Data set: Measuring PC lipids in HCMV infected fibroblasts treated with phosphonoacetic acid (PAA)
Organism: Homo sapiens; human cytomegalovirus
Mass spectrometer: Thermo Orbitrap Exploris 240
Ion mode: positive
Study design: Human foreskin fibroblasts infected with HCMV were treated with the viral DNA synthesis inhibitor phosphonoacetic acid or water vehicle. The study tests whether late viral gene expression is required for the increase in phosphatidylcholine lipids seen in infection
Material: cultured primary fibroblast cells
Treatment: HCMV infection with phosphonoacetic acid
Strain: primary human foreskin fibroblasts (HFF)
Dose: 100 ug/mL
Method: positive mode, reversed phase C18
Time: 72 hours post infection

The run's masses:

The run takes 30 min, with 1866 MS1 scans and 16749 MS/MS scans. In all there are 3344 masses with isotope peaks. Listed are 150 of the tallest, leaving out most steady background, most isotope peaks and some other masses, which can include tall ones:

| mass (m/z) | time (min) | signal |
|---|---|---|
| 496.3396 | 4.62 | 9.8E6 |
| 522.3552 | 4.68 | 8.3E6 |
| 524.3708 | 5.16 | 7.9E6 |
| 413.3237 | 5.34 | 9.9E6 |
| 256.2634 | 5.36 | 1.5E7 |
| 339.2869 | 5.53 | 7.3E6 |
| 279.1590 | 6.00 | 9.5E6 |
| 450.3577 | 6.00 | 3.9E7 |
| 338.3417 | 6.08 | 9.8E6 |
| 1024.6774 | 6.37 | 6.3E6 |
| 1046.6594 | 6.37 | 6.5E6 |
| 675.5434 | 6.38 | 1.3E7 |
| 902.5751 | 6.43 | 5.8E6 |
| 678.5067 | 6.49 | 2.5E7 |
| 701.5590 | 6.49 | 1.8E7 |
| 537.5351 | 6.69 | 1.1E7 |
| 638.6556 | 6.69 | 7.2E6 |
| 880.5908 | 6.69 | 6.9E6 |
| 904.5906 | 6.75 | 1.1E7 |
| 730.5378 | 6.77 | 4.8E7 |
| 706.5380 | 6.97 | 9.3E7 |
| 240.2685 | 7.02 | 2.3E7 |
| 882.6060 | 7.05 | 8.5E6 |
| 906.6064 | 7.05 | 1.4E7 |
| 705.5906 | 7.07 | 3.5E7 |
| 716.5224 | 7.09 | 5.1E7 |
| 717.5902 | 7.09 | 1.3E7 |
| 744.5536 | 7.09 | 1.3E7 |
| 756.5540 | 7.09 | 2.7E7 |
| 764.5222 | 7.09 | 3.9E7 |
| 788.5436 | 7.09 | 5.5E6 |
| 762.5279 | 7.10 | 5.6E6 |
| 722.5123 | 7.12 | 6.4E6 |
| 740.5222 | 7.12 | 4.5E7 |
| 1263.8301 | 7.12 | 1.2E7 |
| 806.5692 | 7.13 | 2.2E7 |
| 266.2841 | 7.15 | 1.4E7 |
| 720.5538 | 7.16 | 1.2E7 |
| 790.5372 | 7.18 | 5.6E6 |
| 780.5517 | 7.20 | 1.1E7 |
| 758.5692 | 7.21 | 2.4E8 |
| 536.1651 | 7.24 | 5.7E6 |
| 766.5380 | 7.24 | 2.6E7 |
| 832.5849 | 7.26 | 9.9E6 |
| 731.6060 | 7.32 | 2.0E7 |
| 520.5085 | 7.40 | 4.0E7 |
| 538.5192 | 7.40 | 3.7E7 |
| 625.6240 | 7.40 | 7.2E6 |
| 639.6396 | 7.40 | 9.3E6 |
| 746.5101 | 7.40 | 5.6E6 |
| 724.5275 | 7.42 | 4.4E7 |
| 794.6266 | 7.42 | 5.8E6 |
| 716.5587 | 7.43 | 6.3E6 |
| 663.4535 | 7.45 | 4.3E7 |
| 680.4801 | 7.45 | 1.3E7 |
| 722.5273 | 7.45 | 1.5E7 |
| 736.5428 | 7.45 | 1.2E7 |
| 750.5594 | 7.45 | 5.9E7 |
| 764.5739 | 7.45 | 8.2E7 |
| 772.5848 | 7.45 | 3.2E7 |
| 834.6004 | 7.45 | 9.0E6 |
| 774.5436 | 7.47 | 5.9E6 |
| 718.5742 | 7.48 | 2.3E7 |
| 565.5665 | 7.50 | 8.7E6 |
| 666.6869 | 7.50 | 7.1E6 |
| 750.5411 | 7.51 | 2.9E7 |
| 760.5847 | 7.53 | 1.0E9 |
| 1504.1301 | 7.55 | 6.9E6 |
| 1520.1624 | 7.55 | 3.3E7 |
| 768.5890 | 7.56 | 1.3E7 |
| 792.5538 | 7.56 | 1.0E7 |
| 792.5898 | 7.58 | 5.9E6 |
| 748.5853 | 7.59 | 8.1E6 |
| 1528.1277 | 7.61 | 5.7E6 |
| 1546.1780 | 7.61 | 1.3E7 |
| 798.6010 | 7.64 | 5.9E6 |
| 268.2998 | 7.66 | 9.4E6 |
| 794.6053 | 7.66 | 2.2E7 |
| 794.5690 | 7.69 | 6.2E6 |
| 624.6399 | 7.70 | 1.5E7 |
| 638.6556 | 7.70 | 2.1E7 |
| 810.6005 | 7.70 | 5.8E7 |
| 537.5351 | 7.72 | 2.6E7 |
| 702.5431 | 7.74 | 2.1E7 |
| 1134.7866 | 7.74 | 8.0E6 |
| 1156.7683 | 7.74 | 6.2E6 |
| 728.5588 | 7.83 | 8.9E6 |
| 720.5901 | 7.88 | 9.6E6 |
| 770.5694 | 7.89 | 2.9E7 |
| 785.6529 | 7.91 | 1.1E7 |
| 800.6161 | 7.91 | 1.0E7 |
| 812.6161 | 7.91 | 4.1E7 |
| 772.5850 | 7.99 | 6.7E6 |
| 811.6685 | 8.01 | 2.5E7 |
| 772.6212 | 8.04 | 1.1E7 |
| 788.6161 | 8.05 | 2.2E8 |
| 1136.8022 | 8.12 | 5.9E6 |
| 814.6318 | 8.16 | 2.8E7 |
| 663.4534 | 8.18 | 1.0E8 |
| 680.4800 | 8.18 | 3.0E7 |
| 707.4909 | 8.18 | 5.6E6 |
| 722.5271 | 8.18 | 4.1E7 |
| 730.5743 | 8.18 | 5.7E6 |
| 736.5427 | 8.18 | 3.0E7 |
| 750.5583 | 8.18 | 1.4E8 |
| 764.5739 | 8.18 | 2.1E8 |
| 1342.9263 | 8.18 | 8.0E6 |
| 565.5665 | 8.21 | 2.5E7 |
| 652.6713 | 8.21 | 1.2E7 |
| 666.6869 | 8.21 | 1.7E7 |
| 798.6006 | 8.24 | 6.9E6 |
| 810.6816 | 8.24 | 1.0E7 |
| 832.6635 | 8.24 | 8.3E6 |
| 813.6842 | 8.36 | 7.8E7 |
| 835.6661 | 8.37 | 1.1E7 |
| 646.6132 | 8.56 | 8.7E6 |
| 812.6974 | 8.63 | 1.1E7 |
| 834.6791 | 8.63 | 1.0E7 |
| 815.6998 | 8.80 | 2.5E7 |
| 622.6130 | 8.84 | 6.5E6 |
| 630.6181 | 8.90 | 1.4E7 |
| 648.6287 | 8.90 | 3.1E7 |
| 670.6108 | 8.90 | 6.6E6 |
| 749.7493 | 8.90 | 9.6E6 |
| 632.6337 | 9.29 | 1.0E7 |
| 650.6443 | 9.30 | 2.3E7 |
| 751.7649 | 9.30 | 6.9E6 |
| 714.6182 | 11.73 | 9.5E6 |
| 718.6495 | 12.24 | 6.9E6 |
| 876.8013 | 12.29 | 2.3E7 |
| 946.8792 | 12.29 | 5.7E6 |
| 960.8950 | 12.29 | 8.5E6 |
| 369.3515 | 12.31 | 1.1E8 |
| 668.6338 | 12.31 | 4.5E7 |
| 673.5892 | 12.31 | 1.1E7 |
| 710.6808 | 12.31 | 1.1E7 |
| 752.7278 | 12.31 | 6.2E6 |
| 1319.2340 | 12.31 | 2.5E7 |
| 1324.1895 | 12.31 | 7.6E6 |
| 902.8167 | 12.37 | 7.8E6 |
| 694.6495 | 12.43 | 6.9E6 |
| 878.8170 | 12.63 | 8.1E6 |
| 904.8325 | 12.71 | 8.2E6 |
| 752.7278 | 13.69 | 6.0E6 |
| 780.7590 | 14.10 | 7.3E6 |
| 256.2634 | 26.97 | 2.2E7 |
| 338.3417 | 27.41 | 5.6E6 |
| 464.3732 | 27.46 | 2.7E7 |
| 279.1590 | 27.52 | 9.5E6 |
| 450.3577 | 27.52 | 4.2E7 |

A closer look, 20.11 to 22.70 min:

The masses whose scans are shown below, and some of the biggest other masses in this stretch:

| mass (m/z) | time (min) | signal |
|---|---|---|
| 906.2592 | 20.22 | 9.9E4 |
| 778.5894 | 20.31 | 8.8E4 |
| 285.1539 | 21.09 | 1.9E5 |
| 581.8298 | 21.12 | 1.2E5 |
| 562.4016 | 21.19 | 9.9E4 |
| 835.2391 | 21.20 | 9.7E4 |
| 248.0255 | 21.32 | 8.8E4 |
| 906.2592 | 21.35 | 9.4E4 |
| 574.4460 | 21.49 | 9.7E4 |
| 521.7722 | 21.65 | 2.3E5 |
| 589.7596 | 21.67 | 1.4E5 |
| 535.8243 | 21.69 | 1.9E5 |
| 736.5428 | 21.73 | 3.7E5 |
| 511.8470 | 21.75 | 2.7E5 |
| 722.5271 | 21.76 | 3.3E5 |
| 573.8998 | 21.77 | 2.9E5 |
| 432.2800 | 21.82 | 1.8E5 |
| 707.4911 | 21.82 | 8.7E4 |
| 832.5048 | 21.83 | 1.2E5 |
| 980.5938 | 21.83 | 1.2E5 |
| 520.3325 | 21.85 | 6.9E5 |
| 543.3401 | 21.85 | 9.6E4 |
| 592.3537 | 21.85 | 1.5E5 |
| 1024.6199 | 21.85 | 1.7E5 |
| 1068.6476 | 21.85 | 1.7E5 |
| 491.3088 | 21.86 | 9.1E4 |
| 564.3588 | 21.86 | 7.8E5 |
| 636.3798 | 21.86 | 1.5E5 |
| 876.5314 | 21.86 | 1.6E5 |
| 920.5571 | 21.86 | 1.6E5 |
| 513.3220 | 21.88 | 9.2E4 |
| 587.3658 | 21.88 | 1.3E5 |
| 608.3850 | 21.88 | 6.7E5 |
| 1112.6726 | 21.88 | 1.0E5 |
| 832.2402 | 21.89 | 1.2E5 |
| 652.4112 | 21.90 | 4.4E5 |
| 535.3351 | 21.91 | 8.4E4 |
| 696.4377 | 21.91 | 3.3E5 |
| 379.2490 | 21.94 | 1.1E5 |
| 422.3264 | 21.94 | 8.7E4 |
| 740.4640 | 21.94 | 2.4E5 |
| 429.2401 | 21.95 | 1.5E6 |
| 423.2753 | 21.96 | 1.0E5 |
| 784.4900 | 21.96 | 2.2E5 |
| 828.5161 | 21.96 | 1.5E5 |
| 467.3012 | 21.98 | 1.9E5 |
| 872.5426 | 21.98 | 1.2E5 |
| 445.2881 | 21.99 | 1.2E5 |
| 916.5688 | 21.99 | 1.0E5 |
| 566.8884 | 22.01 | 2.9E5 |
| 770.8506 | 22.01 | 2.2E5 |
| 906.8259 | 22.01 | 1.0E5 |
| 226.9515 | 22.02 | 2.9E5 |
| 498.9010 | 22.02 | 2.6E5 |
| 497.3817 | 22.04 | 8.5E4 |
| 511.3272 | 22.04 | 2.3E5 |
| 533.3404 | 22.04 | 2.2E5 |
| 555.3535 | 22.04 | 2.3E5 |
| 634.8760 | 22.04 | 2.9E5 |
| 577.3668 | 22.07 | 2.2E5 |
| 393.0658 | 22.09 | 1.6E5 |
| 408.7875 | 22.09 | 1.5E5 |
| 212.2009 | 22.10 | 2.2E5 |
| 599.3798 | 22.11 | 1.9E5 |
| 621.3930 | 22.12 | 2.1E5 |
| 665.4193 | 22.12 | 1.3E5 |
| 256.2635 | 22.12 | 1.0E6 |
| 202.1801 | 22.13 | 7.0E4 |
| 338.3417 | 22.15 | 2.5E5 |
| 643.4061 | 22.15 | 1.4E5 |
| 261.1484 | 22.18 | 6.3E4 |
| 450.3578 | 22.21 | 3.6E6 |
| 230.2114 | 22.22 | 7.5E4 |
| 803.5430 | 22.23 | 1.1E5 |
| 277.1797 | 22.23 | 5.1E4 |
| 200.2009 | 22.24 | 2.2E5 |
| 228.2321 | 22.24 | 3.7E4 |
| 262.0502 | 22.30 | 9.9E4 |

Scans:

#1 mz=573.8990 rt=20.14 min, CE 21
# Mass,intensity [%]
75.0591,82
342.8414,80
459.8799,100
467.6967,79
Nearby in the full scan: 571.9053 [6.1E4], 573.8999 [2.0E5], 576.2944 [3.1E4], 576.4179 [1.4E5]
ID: Reads as inorganic or metal-containing ion. (p = 0.65)

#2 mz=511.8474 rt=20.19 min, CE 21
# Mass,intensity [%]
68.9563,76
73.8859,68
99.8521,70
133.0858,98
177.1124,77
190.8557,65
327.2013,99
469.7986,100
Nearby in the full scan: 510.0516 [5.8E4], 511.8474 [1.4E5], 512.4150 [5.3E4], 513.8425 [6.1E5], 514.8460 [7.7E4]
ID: Reads as inorganic or metal-containing ion. (p = 0.65)

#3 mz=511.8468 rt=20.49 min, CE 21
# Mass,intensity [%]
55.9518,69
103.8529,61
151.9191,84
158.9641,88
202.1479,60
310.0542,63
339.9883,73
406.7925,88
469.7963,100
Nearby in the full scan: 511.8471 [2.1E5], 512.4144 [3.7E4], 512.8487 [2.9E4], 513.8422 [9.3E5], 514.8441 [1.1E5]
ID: Reads as inorganic or metal-containing ion. (p = 0.65)

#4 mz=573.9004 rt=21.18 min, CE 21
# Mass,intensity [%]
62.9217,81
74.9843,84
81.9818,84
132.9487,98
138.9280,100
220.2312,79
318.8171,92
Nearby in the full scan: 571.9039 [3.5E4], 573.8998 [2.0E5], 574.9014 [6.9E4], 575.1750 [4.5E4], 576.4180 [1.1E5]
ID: Reads as inorganic or metal-containing ion. (p = 0.65)

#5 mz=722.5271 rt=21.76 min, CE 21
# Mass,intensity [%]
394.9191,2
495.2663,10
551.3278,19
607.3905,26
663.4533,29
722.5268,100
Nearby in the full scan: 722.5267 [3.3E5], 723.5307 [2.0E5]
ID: Precursor loses C3H9N to 663.4533. Tentative formulas, best first: C45H73NO4P+ 0.26. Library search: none.

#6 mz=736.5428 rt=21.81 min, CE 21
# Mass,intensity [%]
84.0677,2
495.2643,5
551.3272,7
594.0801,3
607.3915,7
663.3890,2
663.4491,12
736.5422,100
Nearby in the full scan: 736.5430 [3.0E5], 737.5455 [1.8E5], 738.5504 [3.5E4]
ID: Ion formula probably C51H71NNaO+. A better scan would help confirm this. (p = 0.85).
Assigned peaks:
  736.5422: C51H71NNaO+ precursor
  607.3915: C43H52NaO+
  551.3272: C39H44NaO+
  495.2643: C35H36NaO+

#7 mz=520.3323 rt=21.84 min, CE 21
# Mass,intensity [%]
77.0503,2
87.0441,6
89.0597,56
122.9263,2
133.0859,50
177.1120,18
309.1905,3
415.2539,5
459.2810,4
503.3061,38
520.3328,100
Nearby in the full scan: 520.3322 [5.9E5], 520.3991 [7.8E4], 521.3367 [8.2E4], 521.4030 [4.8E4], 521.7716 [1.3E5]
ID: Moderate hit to undecaethylene glycol, OCCOCCOCCOCCOCCOCCOCCOCCOCCOCCOCCO; C22H46O12 as [M+NH4]+. The formula is firmer than the structure.
Assigned peaks:
  520.3328: C22H50NO12+ precursor
  503.3061: C22H47O12+ (NH3 lost)
  177.1120: C8H17O4+
  133.0859: C6H13O3+
  89.0597: C4H9O2+
  87.0441: C4H7O2+

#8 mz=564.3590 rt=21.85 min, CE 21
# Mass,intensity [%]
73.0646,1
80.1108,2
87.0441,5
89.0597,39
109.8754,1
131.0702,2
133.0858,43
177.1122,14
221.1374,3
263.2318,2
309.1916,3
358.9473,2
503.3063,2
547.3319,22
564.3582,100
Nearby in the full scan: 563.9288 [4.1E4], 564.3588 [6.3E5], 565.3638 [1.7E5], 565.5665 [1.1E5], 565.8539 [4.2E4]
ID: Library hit: dodecaethylene glycol; C24H50O13; [M+NH4]+; OCCOCCOCCOCCOCCOCCOCCOCCOCCOCCOCCOCCO.
Assigned peaks:
  564.3582: C24H54NO13+ precursor
  547.3319: C24H51O13+ (NH3 lost)
  503.3063: C22H47O12+ from *OCCOCCOCCOCCOCCOCCOCCOCCOCCOCCOCCO
  309.1916: C14H29O7+ from *CCOCCOCCOCCOCCOCCOCCO
  221.1374: C10H21O5+ from *CCOCCOCCOCCOCCO
  177.1122: C8H17O4+ from *CCOCCOCCOCCO
  133.0858: C6H13O3+ from *CCOCCOCCO
  131.0702: C6H11O3+
  89.0597: C4H9O2+ from *CCOCCO
  87.0441: C4H7O2+
  73.0646: C4H9O+

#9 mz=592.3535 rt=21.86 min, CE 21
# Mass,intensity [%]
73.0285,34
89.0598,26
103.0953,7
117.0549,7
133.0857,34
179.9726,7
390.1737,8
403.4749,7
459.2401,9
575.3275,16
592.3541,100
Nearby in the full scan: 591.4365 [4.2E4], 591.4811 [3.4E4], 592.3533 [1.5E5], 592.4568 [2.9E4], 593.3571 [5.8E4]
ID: C25H54NO14+; most likely C25H50O14 as [M+NH4]+. No structure assigned. (p = 0.91). Class: Carboxylic acids and derivatives.
Possible structures for C25H50O14 [M+NH4]+ (probability):
  O=COCCOCCOCCOCCOCCOCCOCCOCCOCCOCCOCCOCCO (in silico) (19%)
  COC(=O)COCCOCCOCCOCCOCCOCCOCCOCCOCCOCCOCCO (5%)
  O=C(O)CCOCCOCCOCCOCCOCCOCCOCCOCCOCCOCCOCCO (4%)
  other (72%)
Assigned peaks:
  592.3541: C25H54NO14+ precursor
  575.3275: C25H51O14+ (NH3 lost)
  133.0857: C6H13O3+
  117.0549: C5H9O3+
  89.0598: C4H9O2+
  73.0285: C3H5O2+

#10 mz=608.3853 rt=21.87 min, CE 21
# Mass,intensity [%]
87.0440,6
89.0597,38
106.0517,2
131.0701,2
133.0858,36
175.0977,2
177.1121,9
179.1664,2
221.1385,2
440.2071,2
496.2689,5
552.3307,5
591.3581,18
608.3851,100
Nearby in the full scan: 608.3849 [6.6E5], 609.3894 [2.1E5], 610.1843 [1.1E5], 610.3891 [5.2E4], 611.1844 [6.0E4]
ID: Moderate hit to HO-PEG13-OH, OCCOCCOCCOCCOCCOCCOCCOCCOCCOCCOCCOCCOCCO; C26H54O14 as [M+NH4]+. The formula is firmer than the structure.
Assigned peaks:
  608.3851: C26H58NO14+ precursor
  221.1385: C10H21O5+
  177.1121: C8H17O4+
  133.0858: C6H13O3+
  89.0597: C4H9O2+
  87.0440: C4H7O2+

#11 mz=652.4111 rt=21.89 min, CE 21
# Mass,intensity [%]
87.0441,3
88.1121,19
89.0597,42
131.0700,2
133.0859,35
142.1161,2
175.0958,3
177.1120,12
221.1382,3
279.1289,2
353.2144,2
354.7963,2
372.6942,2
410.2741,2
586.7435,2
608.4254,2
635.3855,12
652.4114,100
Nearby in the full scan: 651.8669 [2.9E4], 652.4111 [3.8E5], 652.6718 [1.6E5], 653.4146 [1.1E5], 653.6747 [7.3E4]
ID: Composition C28H62NO15+; not identified further. (p = 1.00). Class: Organooxygen compounds.
Assigned peaks:
  652.4114: C28H62NO15+ precursor
  635.3855: C28H59O15+ (NH3 lost)
  221.1382: C10H21O5+
  177.1120: C8H17O4+
  175.0958: C8H15O4+
  133.0859: C6H13O3+
  131.0700: C6H11O3+
  89.0597: C4H9O2+
  87.0441: C4H7O2+

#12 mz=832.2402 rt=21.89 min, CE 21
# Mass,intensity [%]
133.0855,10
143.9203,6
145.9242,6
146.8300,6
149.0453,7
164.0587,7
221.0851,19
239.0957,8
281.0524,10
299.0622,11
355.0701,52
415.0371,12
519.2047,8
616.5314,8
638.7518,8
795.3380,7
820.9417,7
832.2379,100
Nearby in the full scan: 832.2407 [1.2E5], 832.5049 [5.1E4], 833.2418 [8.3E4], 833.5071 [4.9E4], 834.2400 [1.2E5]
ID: No formula scored well. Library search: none.

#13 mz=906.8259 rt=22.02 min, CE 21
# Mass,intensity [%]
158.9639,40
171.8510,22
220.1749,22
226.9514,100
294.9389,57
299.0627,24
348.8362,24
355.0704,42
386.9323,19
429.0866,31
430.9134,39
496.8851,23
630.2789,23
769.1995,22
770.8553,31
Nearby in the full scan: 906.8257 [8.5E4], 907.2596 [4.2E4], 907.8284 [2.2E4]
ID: Reads as salt cluster ion. A better scan would help confirm this. (p = 0.88)

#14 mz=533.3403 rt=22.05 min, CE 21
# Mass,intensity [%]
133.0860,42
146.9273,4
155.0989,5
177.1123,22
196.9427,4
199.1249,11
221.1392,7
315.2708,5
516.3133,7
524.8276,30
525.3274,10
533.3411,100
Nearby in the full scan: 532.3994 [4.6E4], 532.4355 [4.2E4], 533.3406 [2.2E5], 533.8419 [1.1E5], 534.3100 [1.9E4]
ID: Precursor loses NH3 to 516.3133. No formula scored well. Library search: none.

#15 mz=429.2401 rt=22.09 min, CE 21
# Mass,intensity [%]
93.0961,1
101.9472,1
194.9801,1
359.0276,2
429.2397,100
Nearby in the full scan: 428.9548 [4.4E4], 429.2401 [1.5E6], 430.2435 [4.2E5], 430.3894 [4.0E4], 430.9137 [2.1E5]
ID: Reads as siloxane background ion. A better scan would help confirm this. (p = 0.93)

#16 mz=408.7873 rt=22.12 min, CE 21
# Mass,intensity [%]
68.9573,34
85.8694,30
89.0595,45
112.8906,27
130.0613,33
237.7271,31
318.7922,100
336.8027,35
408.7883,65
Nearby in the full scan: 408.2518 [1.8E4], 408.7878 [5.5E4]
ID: Reads as inorganic or metal-containing ion. (p = 0.65)

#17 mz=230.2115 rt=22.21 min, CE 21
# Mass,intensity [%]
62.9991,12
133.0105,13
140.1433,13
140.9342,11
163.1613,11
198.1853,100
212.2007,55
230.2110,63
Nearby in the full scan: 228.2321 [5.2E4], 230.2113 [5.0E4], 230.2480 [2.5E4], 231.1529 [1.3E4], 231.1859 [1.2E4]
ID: C13H28NO2+; most likely C13H27NO2 as [M+H]+. No structure assigned. (p = 0.88).
Assigned peaks:
  230.2110: C13H28NO2+ precursor
  212.2007: C13H26NO+ (H2O lost)
  198.1853: C12H24NO+ (CH4O lost)
  140.1433: C9H18N+ (C4H10O2 lost)

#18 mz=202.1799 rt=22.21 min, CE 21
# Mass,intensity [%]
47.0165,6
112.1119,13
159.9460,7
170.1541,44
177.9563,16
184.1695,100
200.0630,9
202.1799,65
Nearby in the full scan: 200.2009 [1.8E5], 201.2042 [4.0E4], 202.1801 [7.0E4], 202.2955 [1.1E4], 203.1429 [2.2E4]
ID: C11H24NO2+; most likely C11H23NO2 as [M+H]+. No structure assigned. (p = 0.96).
Possible structures for C11H23NO2 [M+H]+ (probability):
  11-aminoundecanoicacid, NCCCCCCCCCCC(=O)O (11%)
  other (89%)
Assigned peaks:
  202.1799: C11H24NO2+ precursor
  184.1695: C11H22NO+ (H2O lost)
  170.1541: C10H20NO+ (CH4O lost)
  112.1119: C7H14N+ (C4H10O2 lost)

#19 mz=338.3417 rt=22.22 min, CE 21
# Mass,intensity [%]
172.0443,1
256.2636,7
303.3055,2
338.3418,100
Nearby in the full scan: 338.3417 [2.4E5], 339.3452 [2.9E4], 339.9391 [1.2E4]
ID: Composition C22H44NO+; not identified further. (p = 0.96).
Possible structures for C22H43NO [M+H]+ (probability):
  N-cyclohexylhexadecanamide, CCCCCCCCCCCCCCCC(=O)NC1CCCCC1 (14%)
  other (86%)
Assigned peaks:
  338.3418: C22H44NO+ precursor
  303.3055: C22H39+ (H2O + NH3 lost)
  256.2636: C16H34NO+ (C6H10 lost)

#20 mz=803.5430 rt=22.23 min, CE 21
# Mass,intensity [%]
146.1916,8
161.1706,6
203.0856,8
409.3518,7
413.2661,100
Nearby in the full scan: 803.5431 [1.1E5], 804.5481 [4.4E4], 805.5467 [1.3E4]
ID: Ion formula probably C48H76NaO8+. (p = 0.60).
Assigned peaks:
  413.2661: C24H38NaO4+
  203.0856: C16H11+

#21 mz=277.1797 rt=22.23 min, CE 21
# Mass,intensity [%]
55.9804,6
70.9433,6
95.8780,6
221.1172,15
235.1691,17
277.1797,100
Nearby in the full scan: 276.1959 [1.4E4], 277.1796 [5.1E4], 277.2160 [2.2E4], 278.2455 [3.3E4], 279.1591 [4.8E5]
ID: Composition C17H25O3+; not identified further. (p = 0.97).
Possible structures for C17H24O3 [M+H]+ (probability):
  COc1cc(CC=C(C)C)c(O)c2c1CCC(C)(C)O2 (7%)
  COc1c2c(cc3c1OC(C)(C)CC3)OC(C)(C)CC2 (4%)
  other (89%)
Assigned peaks:
  277.1797: C17H25O3+ precursor
  235.1691: C15H23O2+ (C2H2O lost)
  221.1172: C13H17O3+ (C4H8 lost)

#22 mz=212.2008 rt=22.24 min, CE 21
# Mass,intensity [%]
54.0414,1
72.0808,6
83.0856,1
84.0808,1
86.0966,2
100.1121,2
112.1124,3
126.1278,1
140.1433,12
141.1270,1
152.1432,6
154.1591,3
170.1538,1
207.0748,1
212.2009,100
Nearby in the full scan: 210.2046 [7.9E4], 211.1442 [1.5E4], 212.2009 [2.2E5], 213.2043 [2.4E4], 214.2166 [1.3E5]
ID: Composition C13H26NO+; not identified further. (p = 0.99).
Assigned peaks:
  212.2009: C13H26NO+ precursor
  170.1538: C10H20NO+ (C3H6 lost)
  154.1591: C10H20N+ (C3H6O lost)
  152.1432: C10H18N+ (C3H8O lost)
  141.1270: C9H17O+ (C4H9N lost)
  140.1433: C9H18N+ (C4H8O lost)
  126.1278: C8H16N+ (C5H10O lost)
  112.1124: C7H14N+
  100.1121: C6H14N+
  86.0966: C5H12N+
  84.0808: C5H10N+
  83.0856: C6H11+
  72.0808: C4H10N+

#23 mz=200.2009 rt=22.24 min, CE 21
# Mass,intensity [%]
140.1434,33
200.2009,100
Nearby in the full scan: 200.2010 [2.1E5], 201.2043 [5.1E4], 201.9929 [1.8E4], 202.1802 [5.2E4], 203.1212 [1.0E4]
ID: C12H26NO+; most likely C12H25NO as [M+H]+. No structure assigned. (p = 0.88).
Assigned peaks:
  200.2009: C12H26NO+ precursor
  140.1434: C9H18N+ (C3H8O lost)

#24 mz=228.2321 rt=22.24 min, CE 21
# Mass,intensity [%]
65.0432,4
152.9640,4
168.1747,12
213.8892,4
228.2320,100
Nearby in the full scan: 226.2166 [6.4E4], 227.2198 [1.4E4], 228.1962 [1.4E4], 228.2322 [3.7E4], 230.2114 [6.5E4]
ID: Ion formula probably C14H30NO+.

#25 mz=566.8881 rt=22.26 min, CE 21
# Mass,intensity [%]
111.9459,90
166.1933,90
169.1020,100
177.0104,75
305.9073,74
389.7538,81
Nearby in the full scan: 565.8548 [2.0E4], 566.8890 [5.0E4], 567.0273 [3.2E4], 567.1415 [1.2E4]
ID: Reads as salt cluster ion. A better scan would help confirm this. (p = 0.78)

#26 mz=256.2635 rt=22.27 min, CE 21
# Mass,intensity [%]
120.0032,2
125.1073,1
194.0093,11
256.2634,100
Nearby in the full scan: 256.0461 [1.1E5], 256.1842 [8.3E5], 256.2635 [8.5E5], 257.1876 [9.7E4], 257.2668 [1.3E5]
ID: Composition C16H34NO+; not identified further. Possibly formed in the source. The spectrum may be mixed.

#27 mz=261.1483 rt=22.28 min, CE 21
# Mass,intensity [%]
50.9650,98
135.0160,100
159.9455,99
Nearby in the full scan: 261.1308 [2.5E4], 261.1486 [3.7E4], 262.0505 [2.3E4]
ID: Composition C16H21O3+; not identified further. Another ion of the same compound would help confirm this.

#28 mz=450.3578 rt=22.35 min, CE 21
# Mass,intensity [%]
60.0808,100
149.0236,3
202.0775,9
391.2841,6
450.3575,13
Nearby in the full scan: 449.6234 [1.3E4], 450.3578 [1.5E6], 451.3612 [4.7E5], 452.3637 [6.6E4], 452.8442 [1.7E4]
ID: Composition C27H48NO4+; not identified further. (p = 0.97).
Assigned peaks:
  450.3575: C27H48NO4+ precursor
  391.2841: C24H39O4+ (C3H9N lost)
  60.0808: C3H10N+

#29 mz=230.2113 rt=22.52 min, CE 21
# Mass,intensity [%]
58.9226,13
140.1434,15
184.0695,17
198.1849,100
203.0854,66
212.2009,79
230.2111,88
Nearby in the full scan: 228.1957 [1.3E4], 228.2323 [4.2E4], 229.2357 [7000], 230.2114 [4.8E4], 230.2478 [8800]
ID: Ion formula probably C13H28NO2+. (p = 0.78).
Assigned peaks:
  230.2111: C13H28NO2+ precursor
  212.2009: C13H26NO+ (H2O lost)
  198.1849: C12H24NO+ (CH4O lost)
  140.1434: C9H18N+ (C4H10O2 lost)

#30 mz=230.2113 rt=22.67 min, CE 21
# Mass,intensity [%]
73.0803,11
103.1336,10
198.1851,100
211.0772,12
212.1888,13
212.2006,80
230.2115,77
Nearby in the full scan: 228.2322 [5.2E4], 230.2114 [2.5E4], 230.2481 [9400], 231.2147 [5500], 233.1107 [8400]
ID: Composition C13H28NO2+; not identified further. (p = 0.92).
Assigned peaks:
  230.2115: C13H28NO2+ precursor
  212.2006: C13H26NO+ (H2O lost)
  198.1851: C12H24NO+ (CH4O lost)

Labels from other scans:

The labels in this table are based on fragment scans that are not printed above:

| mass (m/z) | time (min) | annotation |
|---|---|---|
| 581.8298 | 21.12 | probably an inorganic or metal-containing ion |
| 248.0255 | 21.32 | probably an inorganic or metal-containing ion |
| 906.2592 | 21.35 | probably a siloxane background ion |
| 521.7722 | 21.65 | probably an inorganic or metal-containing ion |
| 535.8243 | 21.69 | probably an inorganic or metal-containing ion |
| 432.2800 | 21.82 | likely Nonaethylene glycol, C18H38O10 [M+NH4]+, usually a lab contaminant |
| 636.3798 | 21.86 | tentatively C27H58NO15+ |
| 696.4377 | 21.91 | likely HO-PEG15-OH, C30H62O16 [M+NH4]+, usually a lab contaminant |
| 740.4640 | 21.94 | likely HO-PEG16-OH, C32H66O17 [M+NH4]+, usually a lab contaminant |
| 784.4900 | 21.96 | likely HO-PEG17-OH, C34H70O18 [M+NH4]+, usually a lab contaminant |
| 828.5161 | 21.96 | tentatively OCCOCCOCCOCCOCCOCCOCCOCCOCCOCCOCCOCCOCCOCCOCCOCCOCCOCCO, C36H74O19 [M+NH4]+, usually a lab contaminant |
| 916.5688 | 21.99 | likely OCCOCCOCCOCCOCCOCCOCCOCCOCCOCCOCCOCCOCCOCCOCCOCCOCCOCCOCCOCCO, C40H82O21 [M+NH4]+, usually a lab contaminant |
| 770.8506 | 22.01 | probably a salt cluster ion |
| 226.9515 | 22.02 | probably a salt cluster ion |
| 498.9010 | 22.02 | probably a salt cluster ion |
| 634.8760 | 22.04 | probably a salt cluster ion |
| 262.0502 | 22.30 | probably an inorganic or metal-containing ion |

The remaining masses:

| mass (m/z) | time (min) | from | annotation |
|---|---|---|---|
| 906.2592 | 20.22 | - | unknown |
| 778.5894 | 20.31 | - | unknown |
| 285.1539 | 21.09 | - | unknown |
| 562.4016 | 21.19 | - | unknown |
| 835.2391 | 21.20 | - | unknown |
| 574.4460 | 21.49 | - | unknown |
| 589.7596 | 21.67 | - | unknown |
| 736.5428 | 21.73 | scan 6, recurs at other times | tentatively C51H71NNaO+ (perhaps background, or a peak's tail) |
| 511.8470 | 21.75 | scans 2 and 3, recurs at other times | probably an inorganic or metal-containing ion (perhaps background, or a peak's tail) |
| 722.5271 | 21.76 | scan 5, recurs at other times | unknown (perhaps background, or a peak's tail) |
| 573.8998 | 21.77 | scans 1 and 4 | probably an inorganic or metal-containing ion |
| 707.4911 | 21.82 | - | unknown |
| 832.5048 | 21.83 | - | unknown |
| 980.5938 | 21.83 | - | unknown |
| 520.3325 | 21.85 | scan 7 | tentatively undecaethylene glycol or an isomer, C22H46O12 [M+NH4]+, usually a lab contaminant |
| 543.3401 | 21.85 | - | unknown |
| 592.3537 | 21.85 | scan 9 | probably C25H50O14 [M+NH4]+ |
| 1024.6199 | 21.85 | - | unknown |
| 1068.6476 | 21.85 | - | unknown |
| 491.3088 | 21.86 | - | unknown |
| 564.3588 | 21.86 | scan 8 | putatively dodecaethylene glycol, C24H50O13 [M+NH4]+, usually a lab contaminant |
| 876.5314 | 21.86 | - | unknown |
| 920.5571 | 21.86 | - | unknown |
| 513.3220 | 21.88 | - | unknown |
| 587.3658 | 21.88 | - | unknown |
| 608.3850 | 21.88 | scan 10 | tentatively HO-PEG13-OH or an isomer, C26H54O14 [M+NH4]+, usually a lab contaminant |
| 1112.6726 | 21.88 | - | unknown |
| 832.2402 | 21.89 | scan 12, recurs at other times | unknown (perhaps background, or a peak's tail) |
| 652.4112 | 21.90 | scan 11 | C28H62NO15+ |
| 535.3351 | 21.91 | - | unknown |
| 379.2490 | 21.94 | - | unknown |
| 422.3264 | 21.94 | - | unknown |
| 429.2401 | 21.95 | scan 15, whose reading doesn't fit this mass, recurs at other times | unknown (perhaps background, or a peak's tail) |
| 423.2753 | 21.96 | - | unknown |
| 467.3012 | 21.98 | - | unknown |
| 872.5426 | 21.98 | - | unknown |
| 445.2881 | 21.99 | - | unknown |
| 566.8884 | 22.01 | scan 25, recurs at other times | probably a salt cluster ion (perhaps background, or a peak's tail) |
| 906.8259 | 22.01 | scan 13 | probably a salt cluster ion |
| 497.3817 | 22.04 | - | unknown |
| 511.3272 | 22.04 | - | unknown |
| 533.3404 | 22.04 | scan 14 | unknown |
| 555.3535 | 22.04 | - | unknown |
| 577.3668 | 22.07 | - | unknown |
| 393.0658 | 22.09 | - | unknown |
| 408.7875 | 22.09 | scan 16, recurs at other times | probably an inorganic or metal-containing ion (perhaps background, or a peak's tail) |
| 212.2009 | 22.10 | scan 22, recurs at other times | C13H26NO+ (perhaps background, or a peak's tail) |
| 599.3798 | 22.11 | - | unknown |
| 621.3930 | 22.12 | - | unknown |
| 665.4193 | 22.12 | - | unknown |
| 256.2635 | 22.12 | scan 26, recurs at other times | probably C16H34NO+ (the spectrum may be mixed) (perhaps background, or a peak's tail) |
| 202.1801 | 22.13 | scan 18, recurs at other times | probably C11H23NO2 [M+H]+ (perhaps background, or a peak's tail) |
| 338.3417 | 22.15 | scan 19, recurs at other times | C22H44NO+ (perhaps background, or a peak's tail) |
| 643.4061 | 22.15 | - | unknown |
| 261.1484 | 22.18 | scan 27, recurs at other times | probably C16H21O3+ (perhaps background, or a peak's tail) |
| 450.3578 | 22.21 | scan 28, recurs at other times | C27H48NO4+ (perhaps background, or a peak's tail) |
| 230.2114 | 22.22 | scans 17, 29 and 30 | probably C13H27NO2 [M+H]+ |
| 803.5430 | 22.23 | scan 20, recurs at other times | tentatively C48H76NaO8+ (perhaps background, or a peak's tail) |
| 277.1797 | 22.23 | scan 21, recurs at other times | C17H25O3+ (perhaps background, or a peak's tail) |
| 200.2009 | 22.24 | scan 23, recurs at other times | probably C12H25NO [M+H]+ (perhaps background, or a peak's tail) |
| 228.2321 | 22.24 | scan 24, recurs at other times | tentatively C14H30NO+ (perhaps background, or a peak's tail) |